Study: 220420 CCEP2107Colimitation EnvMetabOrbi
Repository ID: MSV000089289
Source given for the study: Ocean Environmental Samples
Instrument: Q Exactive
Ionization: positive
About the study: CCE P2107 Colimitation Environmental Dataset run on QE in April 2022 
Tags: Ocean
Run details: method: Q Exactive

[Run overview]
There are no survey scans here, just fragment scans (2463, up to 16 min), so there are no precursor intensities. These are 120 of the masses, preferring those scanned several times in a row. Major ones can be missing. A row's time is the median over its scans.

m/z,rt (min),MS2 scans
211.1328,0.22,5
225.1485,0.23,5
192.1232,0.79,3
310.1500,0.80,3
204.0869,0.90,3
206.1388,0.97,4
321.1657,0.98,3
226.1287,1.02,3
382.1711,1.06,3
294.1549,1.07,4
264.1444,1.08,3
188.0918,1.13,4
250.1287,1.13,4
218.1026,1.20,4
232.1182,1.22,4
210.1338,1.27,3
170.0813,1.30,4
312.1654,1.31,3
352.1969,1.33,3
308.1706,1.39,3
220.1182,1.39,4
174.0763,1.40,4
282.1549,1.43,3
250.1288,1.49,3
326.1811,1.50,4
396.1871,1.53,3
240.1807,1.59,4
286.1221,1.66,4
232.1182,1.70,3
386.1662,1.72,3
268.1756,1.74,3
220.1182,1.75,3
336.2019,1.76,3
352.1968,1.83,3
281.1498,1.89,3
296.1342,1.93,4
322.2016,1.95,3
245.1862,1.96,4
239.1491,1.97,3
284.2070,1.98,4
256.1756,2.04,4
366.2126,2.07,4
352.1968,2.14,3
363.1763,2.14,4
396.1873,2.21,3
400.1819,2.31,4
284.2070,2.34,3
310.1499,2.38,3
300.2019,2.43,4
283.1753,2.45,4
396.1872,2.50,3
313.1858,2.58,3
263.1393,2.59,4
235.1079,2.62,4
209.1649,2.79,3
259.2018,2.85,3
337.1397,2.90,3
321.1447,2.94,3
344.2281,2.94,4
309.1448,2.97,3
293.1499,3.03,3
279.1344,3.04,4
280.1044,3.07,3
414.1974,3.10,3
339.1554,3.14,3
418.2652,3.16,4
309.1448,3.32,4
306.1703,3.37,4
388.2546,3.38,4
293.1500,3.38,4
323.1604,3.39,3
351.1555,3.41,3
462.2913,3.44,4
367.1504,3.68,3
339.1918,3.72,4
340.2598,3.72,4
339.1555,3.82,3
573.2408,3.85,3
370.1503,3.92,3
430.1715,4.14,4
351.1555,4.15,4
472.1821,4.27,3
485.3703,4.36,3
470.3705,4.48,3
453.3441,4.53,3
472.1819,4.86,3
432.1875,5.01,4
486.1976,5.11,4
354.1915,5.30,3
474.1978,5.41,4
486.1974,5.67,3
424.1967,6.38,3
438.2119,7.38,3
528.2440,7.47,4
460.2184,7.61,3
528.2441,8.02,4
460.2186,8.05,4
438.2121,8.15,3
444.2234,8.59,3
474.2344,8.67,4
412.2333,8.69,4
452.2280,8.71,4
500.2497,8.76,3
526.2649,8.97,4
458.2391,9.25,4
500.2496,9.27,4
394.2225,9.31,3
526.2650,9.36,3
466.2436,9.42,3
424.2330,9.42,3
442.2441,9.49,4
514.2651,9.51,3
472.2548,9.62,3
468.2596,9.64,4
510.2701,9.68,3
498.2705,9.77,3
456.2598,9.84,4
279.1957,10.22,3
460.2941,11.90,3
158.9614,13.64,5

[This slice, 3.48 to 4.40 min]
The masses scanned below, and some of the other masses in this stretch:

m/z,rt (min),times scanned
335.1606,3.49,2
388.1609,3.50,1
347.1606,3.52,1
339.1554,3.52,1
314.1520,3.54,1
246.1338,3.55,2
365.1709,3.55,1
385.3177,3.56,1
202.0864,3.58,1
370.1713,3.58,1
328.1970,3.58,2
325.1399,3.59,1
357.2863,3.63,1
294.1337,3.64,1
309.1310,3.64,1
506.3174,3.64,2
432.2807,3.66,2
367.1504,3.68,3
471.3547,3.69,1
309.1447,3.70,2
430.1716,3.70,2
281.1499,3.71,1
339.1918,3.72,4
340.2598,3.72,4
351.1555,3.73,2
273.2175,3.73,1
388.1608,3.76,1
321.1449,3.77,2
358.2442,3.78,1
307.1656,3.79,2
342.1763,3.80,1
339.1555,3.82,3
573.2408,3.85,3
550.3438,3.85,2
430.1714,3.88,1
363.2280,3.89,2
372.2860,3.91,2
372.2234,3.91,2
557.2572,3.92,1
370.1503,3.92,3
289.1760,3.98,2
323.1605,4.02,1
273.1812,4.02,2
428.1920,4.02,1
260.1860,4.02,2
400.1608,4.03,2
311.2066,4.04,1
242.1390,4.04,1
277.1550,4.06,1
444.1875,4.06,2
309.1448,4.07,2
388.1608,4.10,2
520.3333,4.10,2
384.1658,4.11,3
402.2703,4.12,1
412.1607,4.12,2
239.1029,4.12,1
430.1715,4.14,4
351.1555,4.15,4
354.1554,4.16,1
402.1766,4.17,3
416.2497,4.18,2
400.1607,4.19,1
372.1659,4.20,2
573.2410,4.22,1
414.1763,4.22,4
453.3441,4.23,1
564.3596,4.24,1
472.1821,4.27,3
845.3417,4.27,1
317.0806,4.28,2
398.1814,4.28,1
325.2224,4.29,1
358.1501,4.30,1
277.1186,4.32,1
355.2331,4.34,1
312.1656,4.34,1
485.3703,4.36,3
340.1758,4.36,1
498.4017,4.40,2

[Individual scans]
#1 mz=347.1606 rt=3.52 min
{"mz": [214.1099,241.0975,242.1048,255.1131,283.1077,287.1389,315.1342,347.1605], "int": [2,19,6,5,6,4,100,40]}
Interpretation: Ion formula C18H23N2O5+; adduct and structure open. Estimated probability 1.00.
Fragment ions:
m/z 241.0975 C14H13N2O2+
m/z 255.1131 C15H15N2O2+
m/z 283.1077 C16H15N2O3+
m/z 315.1342 C17H19N2O4+
m/z 347.1605 precursor

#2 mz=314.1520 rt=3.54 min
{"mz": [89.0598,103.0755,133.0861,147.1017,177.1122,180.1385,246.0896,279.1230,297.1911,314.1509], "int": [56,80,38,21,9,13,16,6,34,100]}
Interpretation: Mass differences fit C5H8 to 246.0896. Candidate ion formulas, none certain: C15H25NO4P+ 0.57. Under C15H25NO4P+: assigned ions: 246.0896 C10H17NO4P+, 180.1385 C11H18NO+.

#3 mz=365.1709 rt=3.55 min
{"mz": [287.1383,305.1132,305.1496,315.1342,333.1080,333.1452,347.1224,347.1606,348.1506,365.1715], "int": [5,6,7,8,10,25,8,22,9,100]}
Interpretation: Ion formula C18H25N2O6+; adduct and structure open. Estimated probability 0.98.
Fragment ions:
m/z 287.1383 C16H19N2O3+
m/z 305.1132 C15H17N2O5+
m/z 305.1496 C16H21N2O4+
m/z 315.1342 C17H19N2O4+
m/z 333.1452 C17H21N2O5+
m/z 347.1606 C18H23N2O5+
m/z 365.1715 precursor

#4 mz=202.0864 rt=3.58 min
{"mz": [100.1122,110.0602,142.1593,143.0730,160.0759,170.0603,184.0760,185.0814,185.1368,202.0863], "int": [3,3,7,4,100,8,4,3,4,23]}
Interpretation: Ion formula C12H12NO2+; adduct and structure open. Estimated probability 1.00.
Fragment ions:
m/z 160.0759 C10H10NO+
m/z 170.0603 C11H8NO+
m/z 184.0760 C12H10NO+
m/z 202.0863 precursor

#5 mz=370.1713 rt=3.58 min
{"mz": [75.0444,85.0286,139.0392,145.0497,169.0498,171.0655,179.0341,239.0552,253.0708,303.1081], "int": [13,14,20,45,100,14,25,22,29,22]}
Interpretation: Likely formula C14H24O10 ([M+NH4]+, ion C14H28NO10+). Estimated probability 0.90.
Fragment ions:
m/z 75.0444 C3H7O2+
m/z 85.0286 C4H5O2+
m/z 139.0392 C7H7O3+
m/z 145.0497 C6H9O4+
m/z 169.0498 C8H9O4+
m/z 171.0655 C8H11O4+
m/z 179.0341 C9H7O4+
m/z 239.0552 C11H11O6+
m/z 253.0708 C12H13O6+
m/z 303.1081 C13H19O8+

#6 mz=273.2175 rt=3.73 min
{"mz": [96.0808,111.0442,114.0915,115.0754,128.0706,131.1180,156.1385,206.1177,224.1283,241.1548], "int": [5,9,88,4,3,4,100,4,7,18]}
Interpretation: Likely formula C14H28N2O3 ([M+H]+, ion C14H29N2O3+). Estimated probability 0.83.
Fragment ions:
m/z 96.0808 C6H10N+
m/z 111.0442 C6H7O2+
m/z 114.0915 C6H12NO+
m/z 131.1180 C6H15N2O+
m/z 156.1385 C9H18NO+

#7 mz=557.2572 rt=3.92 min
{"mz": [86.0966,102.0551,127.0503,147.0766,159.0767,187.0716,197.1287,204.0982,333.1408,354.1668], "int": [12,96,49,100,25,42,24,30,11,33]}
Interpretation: Tentative composition C23H37N6O10+. Estimated probability 0.69.
Fragment ions:
m/z 86.0966 C5H12N+
m/z 102.0551 C4H8NO2+
m/z 127.0503 C5H7N2O2+
m/z 147.0766 C5H11N2O3+
m/z 159.0767 C6H11N2O3+
m/z 187.0716 C7H11N2O4+
m/z 197.1287 C10H17N2O2+
m/z 204.0982 C7H14N3O4+
m/z 333.1408 C12H21N4O7+
m/z 354.1668 C16H24N3O6+

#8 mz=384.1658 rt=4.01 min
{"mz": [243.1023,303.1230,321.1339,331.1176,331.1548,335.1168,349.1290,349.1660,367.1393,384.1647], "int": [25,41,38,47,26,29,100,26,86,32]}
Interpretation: Ion formula C18H26NO8+; adduct and structure open. Estimated probability 1.00.
Fragment ions:
m/z 243.1023 C15H15O3+
m/z 303.1230 C17H19O5+
m/z 321.1339 C17H21O6+
m/z 331.1176 C18H19O6+
m/z 349.1290 C18H21O7+
m/z 367.1393 C18H23O8+
m/z 384.1647 precursor

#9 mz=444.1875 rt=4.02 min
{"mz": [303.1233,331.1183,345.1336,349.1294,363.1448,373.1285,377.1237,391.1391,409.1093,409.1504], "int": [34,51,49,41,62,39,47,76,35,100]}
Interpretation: Likely formula C20H26O10 ([M+NH4]+, ion C20H30NO10+). Estimated probability 0.96.
Fragment ions:
m/z 303.1233 C17H19O5+
m/z 331.1183 C18H19O6+
m/z 345.1336 C19H21O6+
m/z 349.1294 C18H21O7+
m/z 363.1448 C19H23O7+
m/z 373.1285 C20H21O7+
m/z 377.1237 C19H21O8+
m/z 391.1391 C20H23O8+
m/z 409.1504 C20H25O9+

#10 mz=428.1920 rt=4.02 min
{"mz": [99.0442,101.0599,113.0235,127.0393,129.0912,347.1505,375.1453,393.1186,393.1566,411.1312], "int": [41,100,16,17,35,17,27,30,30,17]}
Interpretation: Likely formula C20H26O9 ([M+NH4]+, ion C20H30NO9+). Estimated probability 0.95.
Fragment ions:
m/z 99.0442 C5H7O2+
m/z 101.0599 C5H9O2+
m/z 113.0235 C5H5O3+
m/z 127.0393 C6H7O3+
m/z 129.0912 C7H13O2+
m/z 375.1453 C20H23O7+

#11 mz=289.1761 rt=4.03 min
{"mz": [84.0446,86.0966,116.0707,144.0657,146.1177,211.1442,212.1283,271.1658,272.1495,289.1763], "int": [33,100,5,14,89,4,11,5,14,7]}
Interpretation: Likely formula C13H24N2O5 ([M+H]+, ion C13H25N2O5+). Estimated probability 1.00. Likely class: Carboxylic acids and derivatives.
Fragment ions:
m/z 84.0446 C4H6NO+
m/z 86.0966 C5H12N+
m/z 116.0707 C5H10NO2+
m/z 144.0657 C6H10NO3+
m/z 146.1177 C7H16NO2+
m/z 211.1442 C11H19N2O2+
m/z 212.1283 C11H18NO3+
m/z 271.1658 C13H23N2O4+
m/z 272.1495 C13H22NO5+
m/z 289.1763 precursor
Structure candidates for C13H24N2O5 [M+H]+, most likely first:
13% COC(=O)C(N)CCC(=O)NC(CC(C)C)C(=O)OC (in silico)
87% other

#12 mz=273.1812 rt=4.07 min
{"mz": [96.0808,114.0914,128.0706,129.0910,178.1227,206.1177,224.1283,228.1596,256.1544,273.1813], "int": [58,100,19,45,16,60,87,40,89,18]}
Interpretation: Likely formula C13H24N2O4 ([M+H]+, ion C13H25N2O4+). Estimated probability 0.97. Likely class: Fatty Acyls.
Fragment ions:
m/z 96.0808 C6H10N+
m/z 114.0914 C6H12NO+
m/z 128.0706 C6H10NO2+
m/z 129.0910 C7H13O2+
m/z 178.1227 C11H16NO+
m/z 206.1177 C12H16NO2+
m/z 224.1283 C12H18NO3+
m/z 228.1596 C12H22NO3+
m/z 256.1544 C13H22NO4+
m/z 273.1813 precursor
Structure candidates for C13H24N2O4 [M+H]+, most likely first:
19% COC(=O)CCCCCNC(=O)CCCCC(N)=O (in silico)
81% other

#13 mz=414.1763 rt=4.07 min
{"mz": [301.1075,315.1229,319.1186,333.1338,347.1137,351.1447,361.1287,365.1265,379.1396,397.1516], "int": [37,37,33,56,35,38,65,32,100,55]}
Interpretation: Likely formula C19H24O9 ([M+NH4]+, ion C19H28NO9+). Estimated probability 0.95.
Fragment ions:
m/z 301.1075 C17H17O5+
m/z 315.1229 C18H19O5+
m/z 319.1186 C17H19O6+
m/z 333.1338 C18H21O6+
m/z 347.1137 C18H19O7+
m/z 351.1447 C18H23O7+
m/z 361.1287 C19H21O7+
m/z 379.1396 C19H23O8+

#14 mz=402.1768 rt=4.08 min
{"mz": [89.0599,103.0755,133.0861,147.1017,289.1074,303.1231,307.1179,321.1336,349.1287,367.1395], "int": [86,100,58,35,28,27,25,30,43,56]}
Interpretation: Likely formula C18H24O9 ([M+NH4]+, ion C18H28NO9+). Estimated probability 0.97.
Fragment ions:
m/z 89.0599 C4H9O2+
m/z 103.0755 C5H11O2+
m/z 133.0861 C6H13O3+
m/z 147.1017 C7H15O3+
m/z 289.1074 C16H17O5+
m/z 303.1231 C17H19O5+
m/z 307.1179 C16H19O6+
m/z 321.1336 C17H21O6+
m/z 349.1287 C18H21O7+
m/z 367.1395 C18H23O8+

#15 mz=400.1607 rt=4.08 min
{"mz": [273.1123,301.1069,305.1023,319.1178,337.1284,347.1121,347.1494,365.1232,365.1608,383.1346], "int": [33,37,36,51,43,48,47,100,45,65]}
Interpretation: Likely formula C18H22O9 ([M+NH4]+, ion C18H26NO9+). Estimated probability 0.99.
Fragment ions:
m/z 273.1123 C16H17O4+
m/z 301.1069 C17H17O5+
m/z 305.1023 C16H17O6+
m/z 319.1178 C17H19O6+
m/z 337.1284 C17H21O7+
m/z 347.1121 C18H19O7+
m/z 365.1232 C18H21O8+
m/z 383.1346 C18H23O9+

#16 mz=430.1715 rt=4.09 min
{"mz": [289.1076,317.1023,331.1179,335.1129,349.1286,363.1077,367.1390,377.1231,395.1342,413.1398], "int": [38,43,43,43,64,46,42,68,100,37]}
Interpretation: Likely formula C19H24O10 ([M+NH4]+, ion C19H28NO10+). Estimated probability 0.98.
Fragment ions:
m/z 289.1076 C16H17O5+
m/z 317.1023 C17H17O6+
m/z 331.1179 C18H19O6+
m/z 335.1129 C17H19O7+
m/z 349.1286 C18H21O7+
m/z 363.1077 C18H19O8+
m/z 367.1390 C18H23O8+
m/z 377.1231 C19H21O8+
m/z 395.1342 C19H23O9+

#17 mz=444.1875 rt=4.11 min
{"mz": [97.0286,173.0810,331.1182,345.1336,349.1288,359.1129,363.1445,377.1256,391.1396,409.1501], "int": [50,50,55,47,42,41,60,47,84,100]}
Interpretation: Likely formula C20H26O10 ([M+NH4]+, ion C20H30NO10+). Estimated probability 0.96.
Fragment ions:
m/z 97.0286 C5H5O2+
m/z 173.0810 C8H13O4+
m/z 331.1182 C18H19O6+
m/z 345.1336 C19H21O6+
m/z 349.1288 C18H21O7+
m/z 359.1129 C19H19O7+
m/z 363.1445 C19H23O7+
m/z 391.1396 C20H23O8+
m/z 409.1501 C20H25O9+

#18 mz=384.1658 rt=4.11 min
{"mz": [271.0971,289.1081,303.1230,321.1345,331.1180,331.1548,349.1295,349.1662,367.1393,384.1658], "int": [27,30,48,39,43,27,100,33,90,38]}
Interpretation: Ion formula C18H26NO8+; adduct and structure open. Estimated probability 1.00.
Fragment ions:
m/z 271.0971 C16H15O4+
m/z 289.1081 C16H17O5+
m/z 303.1230 C17H19O5+
m/z 321.1345 C17H21O6+
m/z 331.1180 C18H19O6+
m/z 349.1295 C18H21O7+
m/z 367.1393 C18H23O8+
m/z 384.1658 precursor

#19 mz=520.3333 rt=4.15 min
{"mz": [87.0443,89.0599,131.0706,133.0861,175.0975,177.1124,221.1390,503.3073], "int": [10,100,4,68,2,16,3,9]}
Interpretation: C22H46O12, seen as [M+NH4]+. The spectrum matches undecaethylene glycol, OCCOCCOCCOCCOCCOCCOCCOCCOCCOCCOCCO (MSI level 2).
Fragment ions:
m/z 87.0443 C4H7O2+
m/z 89.0599 C4H9O2+ from *CCOCCO
m/z 131.0706 C6H11O3+
m/z 133.0861 C6H13O3+ from *CCOCCOCCO
m/z 175.0975 C8H15O4+
m/z 177.1124 C8H17O4+ from *CCOCCOCCOCCO
m/z 221.1390 C10H21O5+ from *CCOCCOCCOCCOCCO
m/z 503.3073 C22H47O12+

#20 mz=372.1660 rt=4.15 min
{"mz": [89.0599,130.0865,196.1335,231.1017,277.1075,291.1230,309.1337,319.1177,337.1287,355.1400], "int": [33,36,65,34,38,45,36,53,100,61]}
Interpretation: Ion formula C17H26NO8+; adduct and structure open. Estimated probability 1.00.
Fragment ions:
m/z 89.0599 C4H9O2+
m/z 196.1335 C11H18NO2+
m/z 231.1017 C14H15O3+
m/z 277.1075 C15H17O5+
m/z 291.1230 C16H19O5+
m/z 309.1337 C16H21O6+
m/z 319.1177 C17H19O6+
m/z 337.1287 C17H21O7+
m/z 355.1400 C17H23O8+

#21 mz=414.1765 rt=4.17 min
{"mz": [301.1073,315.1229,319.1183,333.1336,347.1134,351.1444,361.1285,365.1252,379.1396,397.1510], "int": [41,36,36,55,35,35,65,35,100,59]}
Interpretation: Likely formula C19H24O9 ([M+NH4]+, ion C19H28NO9+). Estimated probability 0.98.
Fragment ions:
m/z 301.1073 C17H17O5+
m/z 315.1229 C18H19O5+
m/z 319.1183 C17H19O6+
m/z 333.1336 C18H21O6+
m/z 347.1134 C18H19O7+
m/z 351.1444 C18H23O7+
m/z 361.1285 C19H21O7+
m/z 379.1396 C19H23O8+

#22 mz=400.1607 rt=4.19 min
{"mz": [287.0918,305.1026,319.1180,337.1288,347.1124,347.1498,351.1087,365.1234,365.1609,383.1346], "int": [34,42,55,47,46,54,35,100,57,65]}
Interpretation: Likely formula C18H22O9 ([M+NH4]+, ion C18H26NO9+). Estimated probability 0.99.
Fragment ions:
m/z 287.0918 C16H15O5+
m/z 305.1026 C16H17O6+
m/z 319.1180 C17H19O6+
m/z 337.1288 C17H21O7+
m/z 347.1124 C18H19O7+
m/z 351.1087 C17H19O8+
m/z 365.1234 C18H21O8+
m/z 383.1346 C18H23O9+

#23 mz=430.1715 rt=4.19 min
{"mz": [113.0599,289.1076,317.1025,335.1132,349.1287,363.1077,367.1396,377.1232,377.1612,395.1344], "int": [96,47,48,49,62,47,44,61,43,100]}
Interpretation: Likely formula C19H24O10 ([M+NH4]+, ion C19H28NO10+). Estimated probability 0.97.
Fragment ions:
m/z 113.0599 C6H9O2+
m/z 289.1076 C16H17O5+
m/z 317.1025 C17H17O6+
m/z 335.1132 C17H19O7+
m/z 349.1287 C18H21O7+
m/z 363.1077 C18H19O8+
m/z 367.1396 C18H23O8+
m/z 377.1232 C19H21O8+
m/z 395.1344 C19H23O9+

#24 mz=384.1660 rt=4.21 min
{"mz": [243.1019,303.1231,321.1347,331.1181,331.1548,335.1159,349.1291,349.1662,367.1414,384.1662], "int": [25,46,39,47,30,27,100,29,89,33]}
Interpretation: Ion formula C18H26NO8+; adduct and structure open. Estimated probability 1.00.
Fragment ions:
m/z 243.1019 C15H15O3+
m/z 303.1231 C17H19O5+
m/z 331.1181 C18H19O6+
m/z 349.1291 C18H21O7+
m/z 384.1662 precursor

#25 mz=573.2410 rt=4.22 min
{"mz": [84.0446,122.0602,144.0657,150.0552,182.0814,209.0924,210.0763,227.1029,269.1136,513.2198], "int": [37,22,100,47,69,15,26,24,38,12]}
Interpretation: Ion formula C24H37N4O12+; adduct and structure open. Estimated probability 0.91.
Fragment ions:
m/z 84.0446 C4H6NO+
m/z 122.0602 C7H8NO+
m/z 144.0657 C6H10NO3+
m/z 150.0552 C8H8NO2+
m/z 182.0814 C9H12NO3+
m/z 209.0924 C10H13N2O3+
m/z 210.0763 C10H12NO4+
m/z 227.1029 C10H15N2O4+
m/z 269.1136 C12H17N2O5+
m/z 513.2198 C22H33N4O10+

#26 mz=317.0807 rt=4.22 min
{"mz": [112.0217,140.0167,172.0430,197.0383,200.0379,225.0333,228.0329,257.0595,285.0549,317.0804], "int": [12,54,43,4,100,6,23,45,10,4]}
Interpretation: Likely formula C12H16N2O6S ([M+H]+, ion C12H17N2O6S+). Estimated probability 0.98. Likely class: Carboxylic acids and derivatives.
Fragment ions:
m/z 112.0217 C5H6NS+
m/z 140.0167 C6H6NOS+
m/z 172.0430 C7H10NO2S+
m/z 197.0383 C8H9N2O2S+
m/z 200.0379 C8H10NO3S+
m/z 225.0333 C9H9N2O3S+
m/z 228.0329 C9H10NO4S+
m/z 257.0595 C10H13N2O4S+
m/z 285.0549 C11H13N2O5S+
m/z 317.0804 precursor
Structure candidates for C12H16N2O6S [M+H]+, most likely first:
11% COC(=O)CNC(=O)C1CSC2(C(=O)OC)CCC(=O)N12 (in silico)
89% other

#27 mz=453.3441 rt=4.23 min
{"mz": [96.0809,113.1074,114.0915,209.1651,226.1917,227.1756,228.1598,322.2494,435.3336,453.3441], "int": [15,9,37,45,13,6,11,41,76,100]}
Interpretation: Ion formula C24H45N4O4+; adduct and structure open. Estimated probability 0.99. Likely class: Lactams.
Fragment ions:
m/z 96.0809 C6H10N+
m/z 113.1074 C6H13N2+
m/z 114.0915 C6H12NO+
m/z 209.1651 C12H21N2O+
m/z 226.1917 C12H24N3O+
m/z 227.1756 C12H23N2O2+
m/z 228.1598 C12H22NO3+
m/z 322.2494 C18H32N3O2+
m/z 435.3336 C24H43N4O3+
m/z 453.3441 precursor

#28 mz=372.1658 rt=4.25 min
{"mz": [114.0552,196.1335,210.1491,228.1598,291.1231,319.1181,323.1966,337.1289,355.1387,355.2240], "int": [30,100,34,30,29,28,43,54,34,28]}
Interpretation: Ion formula C17H26NO8+; adduct and structure open. Estimated probability 0.99.
Fragment ions:
m/z 196.1335 C11H18NO2+
m/z 210.1491 C12H20NO2+
m/z 228.1598 C12H22NO3+
m/z 291.1231 C16H19O5+
m/z 319.1181 C17H19O6+
m/z 337.1289 C17H21O7+
m/z 355.1387 C17H23O8+

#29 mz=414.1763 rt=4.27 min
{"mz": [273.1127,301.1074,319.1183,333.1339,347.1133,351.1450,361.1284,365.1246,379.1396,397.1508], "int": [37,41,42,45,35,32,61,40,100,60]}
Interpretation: Likely formula C19H24O9 ([M+NH4]+, ion C19H28NO9+). Estimated probability 0.97.
Fragment ions:
m/z 273.1127 C16H17O4+
m/z 301.1074 C17H17O5+
m/z 319.1183 C17H19O6+
m/z 333.1339 C18H21O6+
m/z 347.1133 C18H19O7+
m/z 351.1450 C18H23O7+
m/z 361.1284 C19H21O7+
m/z 365.1246 C18H21O8+
m/z 379.1396 C19H23O8+
m/z 397.1508 C19H25O9+

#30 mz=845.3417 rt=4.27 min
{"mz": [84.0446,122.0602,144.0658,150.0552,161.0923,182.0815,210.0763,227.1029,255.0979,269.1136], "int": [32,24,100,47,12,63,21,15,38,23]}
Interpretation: Fragments with one fitting formula: 161.0923 C6H13N2O3+, 144.0658 C6H10NO3+, 122.0602 C7H8NO+, 84.0446 C4H6NO+. Commonly read as 84.0446 (glutamate or glutamine fragment), though other structures fit.

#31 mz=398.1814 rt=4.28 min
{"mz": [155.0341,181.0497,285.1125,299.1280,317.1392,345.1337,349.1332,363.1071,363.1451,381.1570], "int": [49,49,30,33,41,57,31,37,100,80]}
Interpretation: Likely formula C19H24O8 ([M+NH4]+, ion C19H28NO8+). Estimated probability 0.97.
Fragment ions:
m/z 155.0341 C7H7O4+
m/z 181.0497 C9H9O4+
m/z 285.1125 C17H17O4+
m/z 299.1280 C18H19O4+
m/z 317.1392 C18H21O5+
m/z 345.1337 C19H21O6+
m/z 363.1451 C19H23O7+

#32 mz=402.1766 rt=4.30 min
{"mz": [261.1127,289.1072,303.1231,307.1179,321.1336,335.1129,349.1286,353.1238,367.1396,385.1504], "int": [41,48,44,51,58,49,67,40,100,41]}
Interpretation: Likely formula C18H24O9 ([M+NH4]+, ion C18H28NO9+). Estimated probability 0.99.
Fragment ions:
m/z 261.1127 C15H17O4+
m/z 289.1072 C16H17O5+
m/z 303.1231 C17H19O5+
m/z 307.1179 C16H19O6+
m/z 321.1336 C17H21O6+
m/z 335.1129 C17H19O7+
m/z 349.1286 C18H21O7+
m/z 353.1238 C17H21O8+
m/z 367.1396 C18H23O8+
m/z 385.1504 C18H25O9+

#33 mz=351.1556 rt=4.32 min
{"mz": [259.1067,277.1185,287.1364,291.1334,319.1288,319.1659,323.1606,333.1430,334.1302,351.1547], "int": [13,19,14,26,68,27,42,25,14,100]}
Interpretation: Tentative composition C17H23N2O6+. Estimated probability 0.75.
Fragment ions:
m/z 277.1185 C14H17N2O4+
m/z 287.1364 C13H21NO6+•
m/z 291.1334 C15H19N2O4+
m/z 319.1288 C16H19N2O5+
m/z 323.1606 C16H23N2O5+
m/z 351.1547 precursor

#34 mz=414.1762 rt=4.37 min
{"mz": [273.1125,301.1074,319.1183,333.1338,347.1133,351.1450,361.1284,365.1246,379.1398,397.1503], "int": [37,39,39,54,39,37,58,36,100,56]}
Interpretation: Likely formula C19H24O9 ([M+NH4]+, ion C19H28NO9+). Estimated probability 0.97.
Fragment ions:
m/z 273.1125 C16H17O4+
m/z 301.1074 C17H17O5+
m/z 319.1183 C17H19O6+
m/z 333.1338 C18H21O6+
m/z 347.1133 C18H19O7+
m/z 351.1450 C18H23O7+
m/z 361.1284 C19H21O7+
m/z 365.1246 C18H21O8+
m/z 379.1398 C19H23O8+
m/z 397.1503 C19H25O9+

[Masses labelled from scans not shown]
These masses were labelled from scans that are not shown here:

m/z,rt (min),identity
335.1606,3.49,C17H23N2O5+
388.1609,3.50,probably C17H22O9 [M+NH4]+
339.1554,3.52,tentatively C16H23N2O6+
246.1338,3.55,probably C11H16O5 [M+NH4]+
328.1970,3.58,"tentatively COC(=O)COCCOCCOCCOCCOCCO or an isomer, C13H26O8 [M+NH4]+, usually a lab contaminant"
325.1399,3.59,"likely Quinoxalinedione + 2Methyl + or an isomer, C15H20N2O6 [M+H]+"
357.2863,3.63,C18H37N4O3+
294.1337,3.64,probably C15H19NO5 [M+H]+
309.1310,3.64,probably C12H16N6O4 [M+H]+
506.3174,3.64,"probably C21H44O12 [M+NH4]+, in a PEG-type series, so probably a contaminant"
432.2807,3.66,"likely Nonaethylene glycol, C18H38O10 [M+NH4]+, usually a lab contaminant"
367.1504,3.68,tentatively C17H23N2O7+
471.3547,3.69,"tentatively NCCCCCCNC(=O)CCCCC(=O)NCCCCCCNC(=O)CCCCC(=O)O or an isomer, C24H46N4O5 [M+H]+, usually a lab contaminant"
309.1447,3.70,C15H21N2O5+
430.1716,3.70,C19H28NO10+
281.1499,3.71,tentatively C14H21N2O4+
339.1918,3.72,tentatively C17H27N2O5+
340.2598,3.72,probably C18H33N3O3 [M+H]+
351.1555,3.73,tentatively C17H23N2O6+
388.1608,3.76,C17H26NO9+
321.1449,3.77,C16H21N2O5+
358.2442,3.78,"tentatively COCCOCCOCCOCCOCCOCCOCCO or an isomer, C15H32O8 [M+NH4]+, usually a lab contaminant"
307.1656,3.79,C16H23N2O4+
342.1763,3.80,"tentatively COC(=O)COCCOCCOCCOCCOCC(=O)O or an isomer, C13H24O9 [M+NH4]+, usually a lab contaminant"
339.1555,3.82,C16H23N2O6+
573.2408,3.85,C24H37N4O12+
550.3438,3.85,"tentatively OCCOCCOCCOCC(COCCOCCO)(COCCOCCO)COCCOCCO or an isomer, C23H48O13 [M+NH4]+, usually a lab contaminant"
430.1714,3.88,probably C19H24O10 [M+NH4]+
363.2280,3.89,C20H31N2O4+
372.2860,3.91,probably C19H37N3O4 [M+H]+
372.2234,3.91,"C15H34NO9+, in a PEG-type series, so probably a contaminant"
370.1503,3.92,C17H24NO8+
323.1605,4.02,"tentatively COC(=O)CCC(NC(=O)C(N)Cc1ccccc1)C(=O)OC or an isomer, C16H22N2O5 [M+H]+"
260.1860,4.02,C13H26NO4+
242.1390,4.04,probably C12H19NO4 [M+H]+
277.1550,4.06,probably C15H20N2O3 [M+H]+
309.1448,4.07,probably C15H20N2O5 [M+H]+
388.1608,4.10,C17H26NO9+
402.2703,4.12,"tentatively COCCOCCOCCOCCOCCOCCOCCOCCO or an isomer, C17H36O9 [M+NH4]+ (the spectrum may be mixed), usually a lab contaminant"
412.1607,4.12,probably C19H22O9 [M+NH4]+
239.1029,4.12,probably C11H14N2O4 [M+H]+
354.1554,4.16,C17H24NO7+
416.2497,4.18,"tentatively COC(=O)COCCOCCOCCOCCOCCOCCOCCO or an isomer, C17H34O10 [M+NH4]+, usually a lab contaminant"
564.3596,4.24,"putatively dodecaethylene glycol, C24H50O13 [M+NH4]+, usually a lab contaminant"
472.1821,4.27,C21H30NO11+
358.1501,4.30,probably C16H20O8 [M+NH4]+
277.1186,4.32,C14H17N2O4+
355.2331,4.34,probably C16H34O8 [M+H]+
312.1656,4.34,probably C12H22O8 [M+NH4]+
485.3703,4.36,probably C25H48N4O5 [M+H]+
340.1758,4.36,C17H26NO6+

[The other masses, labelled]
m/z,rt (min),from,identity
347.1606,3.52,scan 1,C18H23N2O5+
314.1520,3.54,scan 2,unassigned
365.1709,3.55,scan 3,C18H25N2O6+
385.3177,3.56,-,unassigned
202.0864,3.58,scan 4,C12H12NO2+
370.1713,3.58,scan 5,probably C14H24O10 [M+NH4]+
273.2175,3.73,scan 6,probably C14H28N2O3 [M+H]+
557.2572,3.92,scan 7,tentatively C23H37N6O10+
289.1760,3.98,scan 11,probably C13H24N2O5 [M+H]+
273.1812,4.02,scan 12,probably C13H24N2O4 [M+H]+
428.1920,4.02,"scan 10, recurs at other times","probably C20H26O9 [M+NH4]+ (perhaps background, or a peak's tail)"
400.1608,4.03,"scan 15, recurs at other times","probably C18H22O9 [M+NH4]+ (perhaps background, or a peak's tail)"
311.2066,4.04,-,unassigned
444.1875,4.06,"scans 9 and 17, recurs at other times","probably C20H26O10 [M+NH4]+ (perhaps background, or a peak's tail)"
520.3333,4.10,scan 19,"putatively undecaethylene glycol, C22H46O12 [M+NH4]+, usually a lab contaminant"
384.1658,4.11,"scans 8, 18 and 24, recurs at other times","C18H26NO8+ (perhaps background, or a peak's tail)"
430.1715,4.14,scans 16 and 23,probably C19H24O10 [M+NH4]+
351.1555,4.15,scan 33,tentatively C17H23N2O6+
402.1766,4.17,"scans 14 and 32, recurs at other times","probably C18H24O9 [M+NH4]+ (perhaps background, or a peak's tail)"
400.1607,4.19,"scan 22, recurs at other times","probably C18H22O9 [M+NH4]+ (perhaps background, or a peak's tail)"
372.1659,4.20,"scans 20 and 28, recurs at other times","C17H26NO8+ (perhaps background, or a peak's tail)"
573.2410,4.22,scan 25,C24H37N4O12+
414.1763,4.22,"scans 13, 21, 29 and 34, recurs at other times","probably C19H24O9 [M+NH4]+ (perhaps background, or a peak's tail)"
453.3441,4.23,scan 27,C24H45N4O4+
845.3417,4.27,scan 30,unassigned
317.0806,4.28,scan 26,probably C12H16N2O6S [M+H]+
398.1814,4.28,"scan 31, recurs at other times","probably C19H24O8 [M+NH4]+ (perhaps background, or a peak's tail)"
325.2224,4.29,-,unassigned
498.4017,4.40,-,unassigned